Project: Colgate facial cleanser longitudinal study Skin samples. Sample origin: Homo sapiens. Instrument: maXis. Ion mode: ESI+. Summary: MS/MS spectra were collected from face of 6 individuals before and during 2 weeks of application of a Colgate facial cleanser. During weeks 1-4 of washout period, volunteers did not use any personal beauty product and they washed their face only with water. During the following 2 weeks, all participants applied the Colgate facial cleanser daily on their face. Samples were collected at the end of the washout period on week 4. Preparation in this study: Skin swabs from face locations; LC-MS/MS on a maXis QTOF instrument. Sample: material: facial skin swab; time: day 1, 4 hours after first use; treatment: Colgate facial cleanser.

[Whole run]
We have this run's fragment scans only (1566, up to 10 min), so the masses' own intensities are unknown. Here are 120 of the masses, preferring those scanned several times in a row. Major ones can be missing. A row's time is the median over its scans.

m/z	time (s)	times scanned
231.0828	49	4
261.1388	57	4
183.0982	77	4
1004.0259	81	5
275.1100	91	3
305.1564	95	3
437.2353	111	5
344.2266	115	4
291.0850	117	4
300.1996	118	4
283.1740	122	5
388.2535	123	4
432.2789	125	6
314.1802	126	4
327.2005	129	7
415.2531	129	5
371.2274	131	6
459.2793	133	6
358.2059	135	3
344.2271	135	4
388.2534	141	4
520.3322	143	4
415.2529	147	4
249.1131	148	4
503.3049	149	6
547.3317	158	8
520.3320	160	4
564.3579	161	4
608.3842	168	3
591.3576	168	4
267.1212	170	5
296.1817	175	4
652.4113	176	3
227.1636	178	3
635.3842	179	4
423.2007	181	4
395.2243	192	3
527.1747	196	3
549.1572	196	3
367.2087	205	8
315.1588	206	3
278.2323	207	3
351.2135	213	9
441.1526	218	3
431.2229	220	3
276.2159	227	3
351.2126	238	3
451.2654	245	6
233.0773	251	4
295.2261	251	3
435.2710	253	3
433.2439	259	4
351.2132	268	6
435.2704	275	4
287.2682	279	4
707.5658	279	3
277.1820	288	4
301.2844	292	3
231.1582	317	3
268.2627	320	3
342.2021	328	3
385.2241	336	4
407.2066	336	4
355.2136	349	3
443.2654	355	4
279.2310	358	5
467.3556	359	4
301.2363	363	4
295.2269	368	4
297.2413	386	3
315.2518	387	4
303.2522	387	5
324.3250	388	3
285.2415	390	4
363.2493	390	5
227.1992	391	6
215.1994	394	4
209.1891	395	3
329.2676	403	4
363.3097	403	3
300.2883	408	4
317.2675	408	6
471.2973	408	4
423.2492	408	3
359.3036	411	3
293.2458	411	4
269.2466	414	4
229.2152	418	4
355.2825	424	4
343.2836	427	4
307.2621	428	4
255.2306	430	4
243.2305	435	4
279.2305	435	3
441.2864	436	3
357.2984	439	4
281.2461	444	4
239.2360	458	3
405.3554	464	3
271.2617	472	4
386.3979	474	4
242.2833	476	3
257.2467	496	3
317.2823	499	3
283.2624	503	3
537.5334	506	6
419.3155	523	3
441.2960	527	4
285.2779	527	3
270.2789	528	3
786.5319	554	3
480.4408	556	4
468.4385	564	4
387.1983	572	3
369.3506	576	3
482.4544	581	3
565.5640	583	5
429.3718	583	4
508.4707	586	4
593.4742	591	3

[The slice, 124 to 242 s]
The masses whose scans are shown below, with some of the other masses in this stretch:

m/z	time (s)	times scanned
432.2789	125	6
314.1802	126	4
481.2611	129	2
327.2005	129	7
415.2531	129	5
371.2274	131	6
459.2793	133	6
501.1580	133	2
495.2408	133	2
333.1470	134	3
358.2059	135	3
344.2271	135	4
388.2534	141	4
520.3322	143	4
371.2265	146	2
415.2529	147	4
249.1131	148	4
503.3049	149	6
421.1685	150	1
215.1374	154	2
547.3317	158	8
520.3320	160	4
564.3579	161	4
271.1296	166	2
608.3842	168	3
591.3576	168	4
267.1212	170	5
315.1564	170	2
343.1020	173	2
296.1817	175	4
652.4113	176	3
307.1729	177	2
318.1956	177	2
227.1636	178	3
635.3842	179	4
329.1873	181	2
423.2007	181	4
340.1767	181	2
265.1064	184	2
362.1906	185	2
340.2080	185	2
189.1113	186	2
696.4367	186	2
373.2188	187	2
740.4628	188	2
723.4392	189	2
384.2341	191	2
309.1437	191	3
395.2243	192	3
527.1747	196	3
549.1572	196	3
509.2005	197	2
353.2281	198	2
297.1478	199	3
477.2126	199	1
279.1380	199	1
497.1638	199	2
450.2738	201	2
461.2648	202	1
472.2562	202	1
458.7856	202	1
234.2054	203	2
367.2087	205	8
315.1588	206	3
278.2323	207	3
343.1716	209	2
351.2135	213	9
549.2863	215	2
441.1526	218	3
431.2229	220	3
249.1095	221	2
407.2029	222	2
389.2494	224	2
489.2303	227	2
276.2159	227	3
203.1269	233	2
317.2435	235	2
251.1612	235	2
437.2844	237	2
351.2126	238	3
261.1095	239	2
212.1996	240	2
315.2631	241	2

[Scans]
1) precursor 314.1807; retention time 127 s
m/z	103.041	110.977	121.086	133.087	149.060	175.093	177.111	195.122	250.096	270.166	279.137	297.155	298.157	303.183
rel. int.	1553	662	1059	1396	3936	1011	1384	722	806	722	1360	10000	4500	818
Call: Likely formula C12H24O8 ([M+NH4]+, ion C12H28NO8+).
Fragment ions: 297.155 = C12H25O8+ loss of NH3; 195.122 = C8H19O5+; 177.111 = C8H17O4+; 149.060 = C9H9O2+; 133.087 = C6H13O3+; 121.086 = C5H13O3+

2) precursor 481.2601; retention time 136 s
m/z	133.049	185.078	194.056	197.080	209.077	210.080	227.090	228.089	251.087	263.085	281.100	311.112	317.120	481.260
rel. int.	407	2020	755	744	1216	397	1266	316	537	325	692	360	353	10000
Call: Likely decaethylene glycol, OCCOCCOCCOCCOCCOCCOCCOCCOCCOCCO (C20H42O11, [M+Na]+). This ion alone may not settle the call.
Fragment ions: 481.260 = precursor; 185.078 = C7H14NaO4+; 133.049 = C5H9O4+

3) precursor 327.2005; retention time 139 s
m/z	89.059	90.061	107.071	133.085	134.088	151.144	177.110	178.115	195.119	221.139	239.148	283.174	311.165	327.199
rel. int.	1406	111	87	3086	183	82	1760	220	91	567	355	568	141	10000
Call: [M+H]+ of C14H30O8: heptaethylene glycol, OCCOCCOCCOCCOCCOCCOCCO. Class: Organooxygen compounds.
Fragment ions: 327.199 = precursor; 283.174 = C12H27O7+ loss of C2H4O; 239.148 = C10H23O6+ (*OCCOCCOCCOCCOCCO); 221.139 = C10H21O5+ (*CCOCCOCCOCCOCCO); 133.085 = C6H13O3+ (*CCOCCOCCO); 89.059 = C4H9O2+ (*CCOCCO)
Structure candidates for C14H30O8 [M+H]+, most likely first: heptaethylene glycol, OCCOCCOCCOCCOCCOCCOCCO (95%); other (5%)

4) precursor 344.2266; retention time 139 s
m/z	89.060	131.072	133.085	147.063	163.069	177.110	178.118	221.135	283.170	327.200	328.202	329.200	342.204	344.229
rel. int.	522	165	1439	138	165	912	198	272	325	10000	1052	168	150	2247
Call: [M+NH4]+ of C14H30O8: heptaethylene glycol, OCCOCCOCCOCCOCCOCCOCCO. Class: Organooxygen compounds.
Fragment ions: 344.229 = precursor; 327.200 = C14H31O8+ loss of NH3; 133.085 = C6H13O3+ (*CCOCCOCCO); 89.060 = C4H9O2+ (*CCOCCO)
Structure candidates for C14H30O8 [M+NH4]+, most likely first: heptaethylene glycol, OCCOCCOCCOCCOCCOCCOCCO (97%); other (3%)

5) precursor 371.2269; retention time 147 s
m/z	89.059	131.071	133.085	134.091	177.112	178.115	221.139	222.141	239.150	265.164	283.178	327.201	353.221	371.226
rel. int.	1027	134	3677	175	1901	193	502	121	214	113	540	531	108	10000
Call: Composition C16H35O9+; not identified further. Class: Organooxygen compounds.
Fragment ions: 371.226 = precursor; 327.201 = C14H31O8+ loss of C2H4O; 239.150 = C10H23O6+; 221.139 = C10H21O5+; 177.112 = C8H17O4+; 133.085 = C6H13O3+; 89.059 = C4H9O2+

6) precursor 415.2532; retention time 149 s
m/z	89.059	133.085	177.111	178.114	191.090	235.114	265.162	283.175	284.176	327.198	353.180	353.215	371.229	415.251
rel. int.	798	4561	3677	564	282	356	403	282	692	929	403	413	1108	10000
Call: Formula C18H38O10, ion [M+H]+. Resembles Nonaethylene glycol (OCCOCCOCCOCCOCCOCCOCCOCCOCCO) but not peak for peak; possibly an isomer. Compound class: Organooxygen compounds.
Fragment ions: 415.251 = precursor; 371.229 = C16H35O9+ loss of C2H4O; 353.215 = C16H33O8+ loss of C2H6O2; 327.198 = C14H31O8+ loss of C4H8O2; 283.175 = C12H27O7+; 177.111 = C8H17O4+; 133.085 = C6H13O3+; 89.059 = C4H9O2+

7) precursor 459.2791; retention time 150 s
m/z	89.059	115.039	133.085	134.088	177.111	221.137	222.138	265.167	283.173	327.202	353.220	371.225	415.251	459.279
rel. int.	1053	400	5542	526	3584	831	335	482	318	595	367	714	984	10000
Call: This mass peaks at the same time as that of scan 2, and the two masses fit one molecule, C20H42O11, as [M+Na]+ there and [M+H]+ here. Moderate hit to decaethylene glycol, OCCOCCOCCOCCOCCOCCOCCOCCOCCOCCO; C20H42O11 as [M+H]+. The formula is firmer than the structure. (Organic oxygen compounds > Organooxygen compounds).
Fragment ions: 459.279 = precursor; 415.251 = C18H39O10+ loss of C2H4O; 371.225 = C16H35O9+ loss of C4H8O2; 327.202 = C14H31O8+; 283.173 = C12H27O7+; 221.137 = C10H21O5+; 177.111 = C8H17O4+; 133.085 = C6H13O3+; 89.059 = C4H9O2+

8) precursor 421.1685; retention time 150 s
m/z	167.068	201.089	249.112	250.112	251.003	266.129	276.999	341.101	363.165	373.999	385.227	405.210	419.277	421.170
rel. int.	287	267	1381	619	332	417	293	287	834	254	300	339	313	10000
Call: Ranked ion formulas (unconfirmed): C23H25N4O2S+, score 0.14.

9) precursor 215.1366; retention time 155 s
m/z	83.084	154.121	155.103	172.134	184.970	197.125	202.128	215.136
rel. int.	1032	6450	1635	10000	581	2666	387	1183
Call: Likely formula C10H18N2O3 ([M+H]+, ion C10H19N2O3+).
Fragment ions: 215.136 = precursor; 172.134 = C9H18NO2+ loss of HNCO; 154.121 = C9H16NO+ loss of CH3NO2; 83.084 = C6H11+
Structure candidates for C10H18N2O3 [M+H]+, most likely first: Dethiobiotin, CC1NC(=O)NC1CCCCCC(=O)O (39%); 2-[1-[(carbamoylamino)methyl]cyclohexyl]acetic acid, NC(=O)NCC1(CC(=O)O)CCCCC1 (16%); other (45%)

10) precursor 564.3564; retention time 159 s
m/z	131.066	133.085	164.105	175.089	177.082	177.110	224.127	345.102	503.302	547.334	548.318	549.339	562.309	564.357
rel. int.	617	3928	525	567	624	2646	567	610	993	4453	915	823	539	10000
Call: Likely dodecaethylene glycol, OCCOCCOCCOCCOCCOCCOCCOCCOCCOCCOCCOCCO (C24H50O13, [M+NH4]+).
Fragment ions: 564.357 = precursor; 547.334 = C24H51O13+ loss of NH3; 503.302 = C22H47O12+ (*OCCOCCOCCOCCOCCOCCOCCOCCOCCOCCOCCO); 224.127 = C12H18NO3+; 133.085 = C6H13O3+ (*CCOCCOCCO)
Structure candidates for C24H50O13 [M+NH4]+, most likely first: dodecaethylene glycol, OCCOCCOCCOCCOCCOCCOCCOCCOCCOCCOCCOCCO (83%); other (17%)

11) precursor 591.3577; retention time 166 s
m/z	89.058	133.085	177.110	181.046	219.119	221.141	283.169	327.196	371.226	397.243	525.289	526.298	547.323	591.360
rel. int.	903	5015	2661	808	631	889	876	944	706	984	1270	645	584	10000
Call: Likely HO-PEG13-OH, OCCOCCOCCOCCOCCOCCOCCOCCOCCOCCOCCOCCOCCO (C26H54O14, [M+H]+). Class: Organooxygen compounds.
Fragment ions: 591.360 = precursor; 525.289 = C24H45O12+; 397.243 = C18H37O9+ (*CCOCCOCCOCCOCCOCCOCCOCCOCCO); 371.226 = C16H35O9+ (*OCCOCCOCCOCCOCCOCCOCCOCCO); 283.169 = C19H23O2+; 177.110 = C8H17O4+ (*CCOCCOCCOCCO); 133.085 = C6H13O3+ (*CCOCCOCCO)
Structure candidates for C26H54O14 [M+H]+, most likely first: HO-PEG13-OH, OCCOCCOCCOCCOCCOCCOCCOCCOCCOCCOCCOCCOCCO (83%); other (17%)

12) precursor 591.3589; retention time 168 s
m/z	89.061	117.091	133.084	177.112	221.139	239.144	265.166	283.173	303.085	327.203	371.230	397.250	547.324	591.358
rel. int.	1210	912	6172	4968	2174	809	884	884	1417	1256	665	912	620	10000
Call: Likely HO-PEG13-OH, OCCOCCOCCOCCOCCOCCOCCOCCOCCOCCOCCOCCOCCO (C26H54O14, [M+H]+). Class: Organooxygen compounds.
Fragment ions: 591.358 = precursor; 327.203 = C14H31O8+ (*OCCOCCOCCOCCOCCOCCOCCO); 283.173 = C12H27O7+ (*OCCOCCOCCOCCOCCOCCO); 265.166 = C12H25O6+ (*CCOCCOCCOCCOCCOCCO); 239.144 = C17H19O+; 221.139 = C10H21O5+ (*CCOCCOCCOCCOCCO); 177.112 = C8H17O4+ (*CCOCCOCCOCCO); 133.084 = C6H13O3+ (*CCOCCOCCO); 117.091 = C6H13O2+; 89.061 = C4H9O2+ (*CCOCCO)
Structure candidates for C26H54O14 [M+H]+, most likely first: HO-PEG13-OH, OCCOCCOCCOCCOCCOCCOCCOCCOCCOCCOCCOCCOCCO (85%); other (15%)

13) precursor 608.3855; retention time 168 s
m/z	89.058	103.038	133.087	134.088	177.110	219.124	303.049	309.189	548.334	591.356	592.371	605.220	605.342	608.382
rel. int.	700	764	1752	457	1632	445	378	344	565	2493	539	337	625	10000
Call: Comes out with scan 11, and the two masses fit one molecule, C26H54O14, as [M+H]+ there and [M+NH4]+ here. Likely HO-PEG13-OH, OCCOCCOCCOCCOCCOCCOCCOCCOCCOCCOCCOCCOCCO (C26H54O14, [M+NH4]+).
Fragment ions: 608.382 = precursor; 591.356 = C26H55O14+ loss of NH3; 309.189 = C14H29O7+ (*CCOCCOCCOCCOCCOCCOCCO); 219.124 = C10H19O5+; 133.087 = C6H13O3+ (*CCOCCOCCO); 103.038 = C4H7O3+
Structure candidates for C26H54O14 [M+NH4]+, most likely first: HO-PEG13-OH, OCCOCCOCCOCCOCCOCCOCCOCCOCCOCCOCCOCCOCCO (83%); other (17%)

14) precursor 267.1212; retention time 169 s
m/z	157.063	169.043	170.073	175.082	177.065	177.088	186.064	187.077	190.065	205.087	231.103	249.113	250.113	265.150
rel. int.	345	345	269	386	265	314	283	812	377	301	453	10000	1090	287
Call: Tentative composition C14H19O5+. A better scan would help confirm this.
Fragment ions: 249.113 = C14H17O4+ loss of H2O

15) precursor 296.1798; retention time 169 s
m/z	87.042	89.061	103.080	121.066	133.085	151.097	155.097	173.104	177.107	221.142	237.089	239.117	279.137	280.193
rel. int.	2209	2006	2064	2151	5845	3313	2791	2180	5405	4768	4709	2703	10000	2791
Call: Small ions: 121.066 C8H9O+, 89.061 C4H9O2+. Commonly read as 89.061 (polyethylene glycol unit), though other structures fit.

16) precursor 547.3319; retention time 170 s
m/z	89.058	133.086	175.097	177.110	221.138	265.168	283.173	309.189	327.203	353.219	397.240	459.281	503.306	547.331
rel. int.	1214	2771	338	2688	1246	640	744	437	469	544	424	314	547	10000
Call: Comes out with scan 10, and the two masses fit one molecule, C24H50O13, as [M+NH4]+ there and [M+H]+ here. [M+H]+ of C24H50O13; best candidate, uncertain: dodecaethylene glycol, OCCOCCOCCOCCOCCOCCOCCOCCOCCOCCOCCOCCO. Class: Organooxygen compounds.
Fragment ions: 547.331 = precursor; 503.306 = C22H47O12+ loss of C2H4O; 459.281 = C20H43O11+ loss of C4H8O2; 397.240 = C18H37O9+; 353.219 = C16H33O8+; 327.203 = C14H31O8+; 309.189 = C14H29O7+; 283.173 = C12H27O7+; 221.138 = C10H21O5+; 175.097 = C8H15O4+; 133.086 = C6H13O3+
Structure candidates for C24H50O13 [M+H]+, most likely first: dodecaethylene glycol, OCCOCCOCCOCCOCCOCCOCCOCCOCCOCCOCCOCCO (69%); other (31%)

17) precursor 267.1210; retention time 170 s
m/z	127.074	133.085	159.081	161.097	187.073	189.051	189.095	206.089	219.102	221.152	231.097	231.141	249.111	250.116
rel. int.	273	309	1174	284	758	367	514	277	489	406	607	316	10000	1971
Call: Tentative composition C14H19O5+. A better scan would help confirm this.
Fragment ions: 249.111 = C14H17O4+ loss of H2O; 219.102 = C13H15O3+ loss of CH4O2; 159.081 = C11H11O+

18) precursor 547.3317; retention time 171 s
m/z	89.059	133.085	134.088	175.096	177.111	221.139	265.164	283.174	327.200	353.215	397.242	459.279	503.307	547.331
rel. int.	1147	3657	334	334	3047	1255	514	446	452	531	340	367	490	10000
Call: This mass peaks at the same time as that of scan 10, and together they fit one molecule, C24H50O13, as [M+NH4]+ there and [M+H]+ here. That would make the ion C24H51O13+.
Fragment ions: 547.331 = precursor; 503.307 = C22H47O12+ loss of C2H4O; 459.279 = C20H43O11+ loss of C4H8O2; 397.242 = C18H37O9+; 353.215 = C16H33O8+; 327.200 = C14H31O8+; 283.174 = C12H27O7+; 265.164 = C12H25O6+; 221.139 = C10H21O5+; 177.111 = C8H17O4+; 175.096 = C8H15O4+; 133.085 = C6H13O3+; 89.059 = C4H9O2+

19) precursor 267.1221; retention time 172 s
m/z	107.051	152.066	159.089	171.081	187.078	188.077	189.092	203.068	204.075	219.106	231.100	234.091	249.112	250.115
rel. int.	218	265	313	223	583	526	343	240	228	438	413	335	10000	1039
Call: Tentative composition C14H19O5+. A better scan would help confirm this.
Fragment ions: 249.112 = C14H17O4+ loss of H2O; 231.100 = C14H15O3+ loss of 2 H2O

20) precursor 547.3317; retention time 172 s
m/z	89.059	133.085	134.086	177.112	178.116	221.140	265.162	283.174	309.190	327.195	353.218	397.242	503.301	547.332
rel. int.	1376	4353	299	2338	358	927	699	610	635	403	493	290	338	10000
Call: This mass peaks at the same time as that of scan 10, and the two masses fit one molecule, C24H50O13, as [M+NH4]+ there and [M+H]+ here. [M+H]+ of C24H50O13; best candidate, uncertain: dodecaethylene glycol, OCCOCCOCCOCCOCCOCCOCCOCCOCCOCCOCCOCCO. Class: Organooxygen compounds.
Fragment ions: 547.332 = precursor; 397.242 = C18H37O9+; 353.218 = C16H33O8+; 309.190 = C14H29O7+; 283.174 = C12H27O7+; 177.112 = C8H17O4+; 133.085 = C6H13O3+; 89.059 = C4H9O2+
Structure candidates for C24H50O13 [M+H]+, most likely first: dodecaethylene glycol, OCCOCCOCCOCCOCCOCCOCCOCCOCCOCCOCCOCCO (70%); other (30%)

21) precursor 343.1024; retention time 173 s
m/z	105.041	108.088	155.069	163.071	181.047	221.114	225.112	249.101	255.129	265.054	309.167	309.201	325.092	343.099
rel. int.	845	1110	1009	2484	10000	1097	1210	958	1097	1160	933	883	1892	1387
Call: Tentative composition C15H19O9+. A better scan would help confirm this. Much of the strong signal is not assigned to this ion.

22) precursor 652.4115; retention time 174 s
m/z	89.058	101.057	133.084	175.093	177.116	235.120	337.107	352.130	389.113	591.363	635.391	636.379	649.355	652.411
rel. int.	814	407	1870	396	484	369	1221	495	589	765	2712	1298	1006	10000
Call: Tentative composition C28H62NO15+. A better scan would help confirm this.

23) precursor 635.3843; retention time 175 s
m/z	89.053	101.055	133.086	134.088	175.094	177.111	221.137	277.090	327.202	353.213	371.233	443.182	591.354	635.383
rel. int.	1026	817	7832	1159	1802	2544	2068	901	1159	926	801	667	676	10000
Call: Likely HO-PEG14-OH, OCCOCCOCCOCCOCCOCCOCCOCCOCCOCCOCCOCCOCCOCCO (C28H58O15, [M+H]+). Class: Organooxygen compounds.
Fragment ions: 635.383 = precursor; 591.354 = C26H55O14+ loss of C2H4O; 327.202 = C14H31O8+ (*OCCOCCOCCOCCOCCOCCOCCO); 277.090 = C11H17O8+; 221.137 = C10H21O5+ (*CCOCCOCCOCCOCCO); 177.111 = C8H17O4+ (*CCOCCOCCOCCO); 133.086 = C6H13O3+ (*CCOCCOCCO)
Structure candidates for C28H58O15 [M+H]+, most likely first: HO-PEG14-OH, OCCOCCOCCOCCOCCOCCOCCOCCOCCOCCOCCOCCOCCOCCO (83%); other (17%)

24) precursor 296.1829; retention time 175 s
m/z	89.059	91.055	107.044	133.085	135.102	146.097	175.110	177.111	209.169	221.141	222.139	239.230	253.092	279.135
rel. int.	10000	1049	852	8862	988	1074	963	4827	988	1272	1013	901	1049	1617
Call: Tentative composition C16H26NO4+. A better scan would help confirm this.
Fragment ions: 175.110 = C12H15O+; 146.097 = C10H12N+; 135.102 = C6H15O3+; 91.055 = C7H7+

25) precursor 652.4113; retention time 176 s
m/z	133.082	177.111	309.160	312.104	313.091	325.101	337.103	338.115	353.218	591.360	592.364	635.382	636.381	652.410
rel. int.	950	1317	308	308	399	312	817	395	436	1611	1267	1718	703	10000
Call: Appears at about the same time as scan 23, and together they fit one molecule, C28H58O15, as [M+H]+ there and [M+NH4]+ here. The ion is then C28H62NO15+.

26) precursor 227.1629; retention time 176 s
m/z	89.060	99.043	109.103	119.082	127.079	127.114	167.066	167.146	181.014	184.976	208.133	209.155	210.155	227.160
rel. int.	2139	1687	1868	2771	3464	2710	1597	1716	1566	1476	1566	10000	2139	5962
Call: Small ions: 89.060 C4H9O2+. Commonly read as 89.060 (polyethylene glycol unit), though other structures fit.

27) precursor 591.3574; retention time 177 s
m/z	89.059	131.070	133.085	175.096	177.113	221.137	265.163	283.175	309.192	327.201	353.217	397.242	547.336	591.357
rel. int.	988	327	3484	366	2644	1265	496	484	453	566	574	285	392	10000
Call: Composition C26H55O14+; not identified further. Class: Organooxygen compounds.
Fragment ions: 591.357 = precursor; 547.336 = C24H51O13+ loss of C2H4O; 397.242 = C18H37O9+; 353.217 = C16H33O8+; 327.201 = C14H31O8+; 309.192 = C14H29O7+; 283.175 = C12H27O7+; 265.163 = C12H25O6+; 221.137 = C10H21O5+; 177.113 = C8H17O4+; 175.096 = C8H15O4+; 133.085 = C6H13O3+; 131.070 = C6H11O3+; 89.059 = C4H9O2+

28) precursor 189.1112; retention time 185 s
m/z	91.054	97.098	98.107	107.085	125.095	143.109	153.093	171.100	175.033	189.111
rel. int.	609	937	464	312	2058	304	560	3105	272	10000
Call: [M+H]+ of Azelaic acid (C9H16O4); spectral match. O=C(O)CCCCCCCC(=O)O Shorthand FA 9:1;O2. Class: Fatty Acyls.
Fragment ions: 189.111 = precursor; 171.100 = C9H15O3+ loss of H2O; 125.095 = C8H13O+ loss of CH2O2 + H2O; 107.085 = C8H11+

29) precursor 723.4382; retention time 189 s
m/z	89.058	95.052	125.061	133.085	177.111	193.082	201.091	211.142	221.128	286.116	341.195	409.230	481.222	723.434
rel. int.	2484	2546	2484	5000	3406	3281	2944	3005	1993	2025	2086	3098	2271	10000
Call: Tentative composition C32H67O17+. A better scan would help confirm this.

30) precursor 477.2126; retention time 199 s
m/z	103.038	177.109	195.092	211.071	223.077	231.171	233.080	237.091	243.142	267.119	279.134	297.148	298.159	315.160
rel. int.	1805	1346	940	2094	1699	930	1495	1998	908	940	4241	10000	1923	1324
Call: Tentative composition C25H33O9+.
Fragment ions: 315.160 = C19H23O4+; 297.148 = C19H21O3+; 237.091 = C16H13O2+; 233.080 = C13H13O4+; 223.077 = C15H11O2+; 103.038 = C4H7O3+

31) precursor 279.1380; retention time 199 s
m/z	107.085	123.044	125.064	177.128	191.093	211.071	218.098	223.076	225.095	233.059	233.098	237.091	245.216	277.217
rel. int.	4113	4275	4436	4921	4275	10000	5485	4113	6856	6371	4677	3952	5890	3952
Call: Mass differences fit C3H6 to 237.091, C2H6O to 233.098, C4H8 to 223.076.

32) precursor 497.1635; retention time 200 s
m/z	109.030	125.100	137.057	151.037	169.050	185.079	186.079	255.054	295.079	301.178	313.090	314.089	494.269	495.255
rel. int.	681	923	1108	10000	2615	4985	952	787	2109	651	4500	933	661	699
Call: Composition C23H29O12+; not identified further. A better scan would help confirm this.
Fragment ions: 313.090 = C14H17O8+; 301.178 = C19H25O3+; 295.079 = C14H15O7+; 185.079 = C9H13O4+; 169.050 = C8H9O4+
Structure candidates for C23H28O12 [M+H]+, most likely first: COc1cc(C(=O)OCC2OC(Oc3cc(OC)c(OC)c(OC)c3)C(O)C(O)C2O)ccc1O (11%); other (89%)

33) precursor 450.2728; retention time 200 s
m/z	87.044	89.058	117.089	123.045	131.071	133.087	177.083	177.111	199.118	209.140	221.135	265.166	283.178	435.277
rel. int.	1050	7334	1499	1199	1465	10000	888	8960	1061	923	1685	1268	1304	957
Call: Small ions: 123.045 C7H7O2+, 89.058 C4H9O2+, 87.044 C4H7O2+. Commonly read as 89.058 (polyethylene glycol unit), though other structures fit.

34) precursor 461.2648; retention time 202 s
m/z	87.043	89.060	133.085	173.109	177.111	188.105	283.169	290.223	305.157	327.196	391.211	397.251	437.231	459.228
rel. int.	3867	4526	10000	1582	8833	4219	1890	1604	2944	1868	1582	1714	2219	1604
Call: Ranked ion formulas (unconfirmed): C23H42O7P+, score 0.42. Mass differences fit CH2O2 + H2O to 397.251. Small ions: 89.060 C4H9O2+, 87.043 C4H7O2+. Commonly read as 89.060 (polyethylene glycol unit), though other structures fit.

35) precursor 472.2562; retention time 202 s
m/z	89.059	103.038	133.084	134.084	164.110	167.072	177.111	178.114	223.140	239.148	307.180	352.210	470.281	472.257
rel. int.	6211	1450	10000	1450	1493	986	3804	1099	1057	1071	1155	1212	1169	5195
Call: Small ions: 103.038 C4H7O3+, 89.059 C4H9O2+. Commonly read as 89.059 (polyethylene glycol unit), though other structures fit.

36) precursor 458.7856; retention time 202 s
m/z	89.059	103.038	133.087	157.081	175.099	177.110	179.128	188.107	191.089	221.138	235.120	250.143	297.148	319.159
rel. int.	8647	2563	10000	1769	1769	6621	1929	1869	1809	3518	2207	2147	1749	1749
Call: Small ions: 103.038 C4H7O3+, 89.059 C4H9O2+. Commonly read as 89.059 (polyethylene glycol unit), though other structures fit.

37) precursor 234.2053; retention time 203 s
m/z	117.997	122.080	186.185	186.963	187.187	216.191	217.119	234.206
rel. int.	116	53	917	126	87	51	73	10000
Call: Likely formula C12H27NO3 ([M+H]+, ion C12H28NO3+). A better scan would help confirm this.
Fragment ions: 234.206 = precursor; 186.185 = C11H24NO+ loss of CH4O2; 122.080 = C4H12NO3+
Structure candidates for C12H27NO3 [M+H]+, most likely first: N,N-bis(2-hydroxyethyl)octan-1-amine oxide, CCCCCCCC[N+]([O-])(CCO)CCO (41%); other (59%)

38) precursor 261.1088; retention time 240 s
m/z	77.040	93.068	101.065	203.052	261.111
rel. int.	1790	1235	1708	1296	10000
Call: Composition C13H18NaO4+; not identified further.
Fragment ions: 261.111 = precursor; 77.040 = C6H5+
Structure candidates for C13H18O4 [M+Na]+, most likely first: 4-O-(cyclohexa-1,5-dien-1-ylmethyl) 1-O-ethyl butanedioate, CCOC(=O)CCC(=O)OCC1=CCCC=C1 (28%); COC(=O)C1C(OC)=CC(=O)C2CCCCC21 (6%); C=C(C)C(=O)OC1CC2CC1CC2OC(C)=O (3%); 1-[2-(2,3-dihydroxypropoxy)-5-methylphenyl]propan-1-one, CCC(=O)c1cc(C)ccc1OCC(O)CO (3%); other (60%)

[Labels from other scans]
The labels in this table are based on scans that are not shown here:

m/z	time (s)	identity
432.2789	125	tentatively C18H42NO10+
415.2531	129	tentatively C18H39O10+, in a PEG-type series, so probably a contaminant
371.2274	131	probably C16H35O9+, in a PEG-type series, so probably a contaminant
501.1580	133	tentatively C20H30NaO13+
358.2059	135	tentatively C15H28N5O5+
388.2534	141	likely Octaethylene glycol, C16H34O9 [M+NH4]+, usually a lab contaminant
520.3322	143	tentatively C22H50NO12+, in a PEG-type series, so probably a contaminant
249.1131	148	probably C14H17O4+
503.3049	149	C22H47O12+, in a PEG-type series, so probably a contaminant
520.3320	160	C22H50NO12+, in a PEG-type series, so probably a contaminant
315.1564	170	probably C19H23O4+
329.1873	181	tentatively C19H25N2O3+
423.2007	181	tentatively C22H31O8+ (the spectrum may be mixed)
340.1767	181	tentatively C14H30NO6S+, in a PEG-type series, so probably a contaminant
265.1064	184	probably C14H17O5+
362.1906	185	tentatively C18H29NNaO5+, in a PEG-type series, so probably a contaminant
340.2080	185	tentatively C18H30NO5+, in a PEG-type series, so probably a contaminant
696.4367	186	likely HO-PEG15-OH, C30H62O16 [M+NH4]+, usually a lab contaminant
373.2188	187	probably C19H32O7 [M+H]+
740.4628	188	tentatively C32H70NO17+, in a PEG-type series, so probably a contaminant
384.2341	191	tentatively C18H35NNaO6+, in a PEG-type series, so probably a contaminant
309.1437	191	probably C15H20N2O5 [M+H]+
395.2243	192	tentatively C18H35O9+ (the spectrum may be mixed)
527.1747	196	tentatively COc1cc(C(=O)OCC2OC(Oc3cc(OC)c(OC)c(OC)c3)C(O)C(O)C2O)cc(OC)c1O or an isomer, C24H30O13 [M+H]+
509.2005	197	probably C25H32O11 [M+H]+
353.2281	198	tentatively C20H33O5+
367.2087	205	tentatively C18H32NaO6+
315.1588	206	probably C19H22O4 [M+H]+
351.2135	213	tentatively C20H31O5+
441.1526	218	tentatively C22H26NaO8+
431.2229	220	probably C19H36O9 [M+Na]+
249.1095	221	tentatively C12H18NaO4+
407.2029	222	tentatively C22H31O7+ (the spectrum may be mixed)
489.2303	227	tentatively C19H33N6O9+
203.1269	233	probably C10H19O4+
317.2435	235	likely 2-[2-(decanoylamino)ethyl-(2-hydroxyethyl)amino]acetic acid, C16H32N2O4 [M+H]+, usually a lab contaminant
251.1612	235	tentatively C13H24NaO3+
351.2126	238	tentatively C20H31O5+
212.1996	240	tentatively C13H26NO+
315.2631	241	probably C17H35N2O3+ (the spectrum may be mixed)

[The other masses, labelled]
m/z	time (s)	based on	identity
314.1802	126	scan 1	probably C12H24O8 [M+NH4]+
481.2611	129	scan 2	likely decaethylene glycol, C20H42O11 [M+Na]+, usually a lab contaminant
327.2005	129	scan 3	heptaethylene glycol, C14H30O8 [M+H]+, usually a lab contaminant
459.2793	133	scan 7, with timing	probably [M+H]+ of the molecule that gives 481.2611 (likely decaethylene glycol), usually a lab contaminant
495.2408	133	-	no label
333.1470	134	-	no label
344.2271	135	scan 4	heptaethylene glycol, C14H30O8 [M+NH4]+, usually a lab contaminant
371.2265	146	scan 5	C16H35O9+, in a PEG-type series, so probably a contaminant
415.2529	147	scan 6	tentatively Nonaethylene glycol or an isomer, C18H38O10 [M+H]+, usually a lab contaminant
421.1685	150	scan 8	no label
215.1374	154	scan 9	probably C10H18N2O3 [M+H]+
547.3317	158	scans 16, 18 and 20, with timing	probably [M+H]+ of the molecule that gives 564.3579 (likely dodecaethylene glycol), usually a lab contaminant
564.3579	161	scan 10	likely dodecaethylene glycol, C24H50O13 [M+NH4]+, usually a lab contaminant
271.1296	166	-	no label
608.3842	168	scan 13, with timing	probably [M+NH4]+ of the molecule that gives 591.3576 (likely HO-PEG13-OH), usually a lab contaminant
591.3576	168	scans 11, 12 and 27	likely HO-PEG13-OH, C26H54O14 [M+H]+, usually a lab contaminant
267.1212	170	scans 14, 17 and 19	tentatively C14H19O5+
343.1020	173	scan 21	tentatively C15H19O9+ (the spectrum may be mixed)
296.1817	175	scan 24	tentatively C16H26NO4+, in a PEG-type series, so probably a contaminant
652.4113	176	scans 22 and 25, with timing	probably [M+NH4]+ of the molecule that gives 635.3842 (likely HO-PEG14-OH), usually a lab contaminant
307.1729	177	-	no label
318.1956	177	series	probably an ethoxylated polymer, one of a series 44.026 Da apart in neutral mass
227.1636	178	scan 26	no label
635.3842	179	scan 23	likely HO-PEG14-OH, C28H58O15 [M+H]+, usually a lab contaminant
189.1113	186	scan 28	putatively Azelaic acid, C9H16O4 [M+H]+
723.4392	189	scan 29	tentatively C32H67O17+, in a PEG-type series, so probably a contaminant
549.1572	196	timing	probably [M+Na]+ of the molecule that gives 527.1747 (C24H30O13)
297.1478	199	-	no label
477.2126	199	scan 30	tentatively C25H33O9+
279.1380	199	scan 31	no label
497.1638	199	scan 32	probably C23H29O12+
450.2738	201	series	probably an ethoxylated polymer, one of a series 44.026 Da apart in neutral mass
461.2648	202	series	probably an ethoxylated polymer, one of a series 44.026 Da apart in neutral mass
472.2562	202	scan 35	no label
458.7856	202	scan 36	no label
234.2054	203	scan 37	probably C12H27NO3 [M+H]+
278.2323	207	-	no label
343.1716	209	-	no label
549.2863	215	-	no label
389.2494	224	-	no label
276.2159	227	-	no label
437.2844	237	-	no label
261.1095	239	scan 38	C13H18NaO4+

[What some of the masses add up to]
- At 129 s, 2 masses probably come from one molecule, likely decaethylene glycol (C20H42O11), usually a lab contaminant: 481.2611 [M+Na]+ and 459.2793 [M+H]+.
- At 161 s, 2 masses probably come from one molecule, likely dodecaethylene glycol (C24H50O13), usually a lab contaminant: 564.3579 [M+NH4]+ and 547.3317 [M+H]+.
- At 168 s, 2 masses probably come from one molecule, likely HO-PEG13-OH (C26H54O14), usually a lab contaminant: 591.3576 [M+H]+ and 608.3842 [M+NH4]+.
- At 179 s, 2 masses probably come from one molecule, likely HO-PEG14-OH (C28H58O15), usually a lab contaminant: 635.3842 [M+H]+ and 652.4113 [M+NH4]+.
- At 196 s, 2 masses probably come from one molecule, tentatively COc1cc(C(=O)OCC2OC(Oc3cc(OC)c(OC)c(OC)c3)C(O)C(O)C2O)cc(OC)c1O or an isomer (C24H30O13): 527.1747 [M+H]+ and 549.1572 [M+Na]+.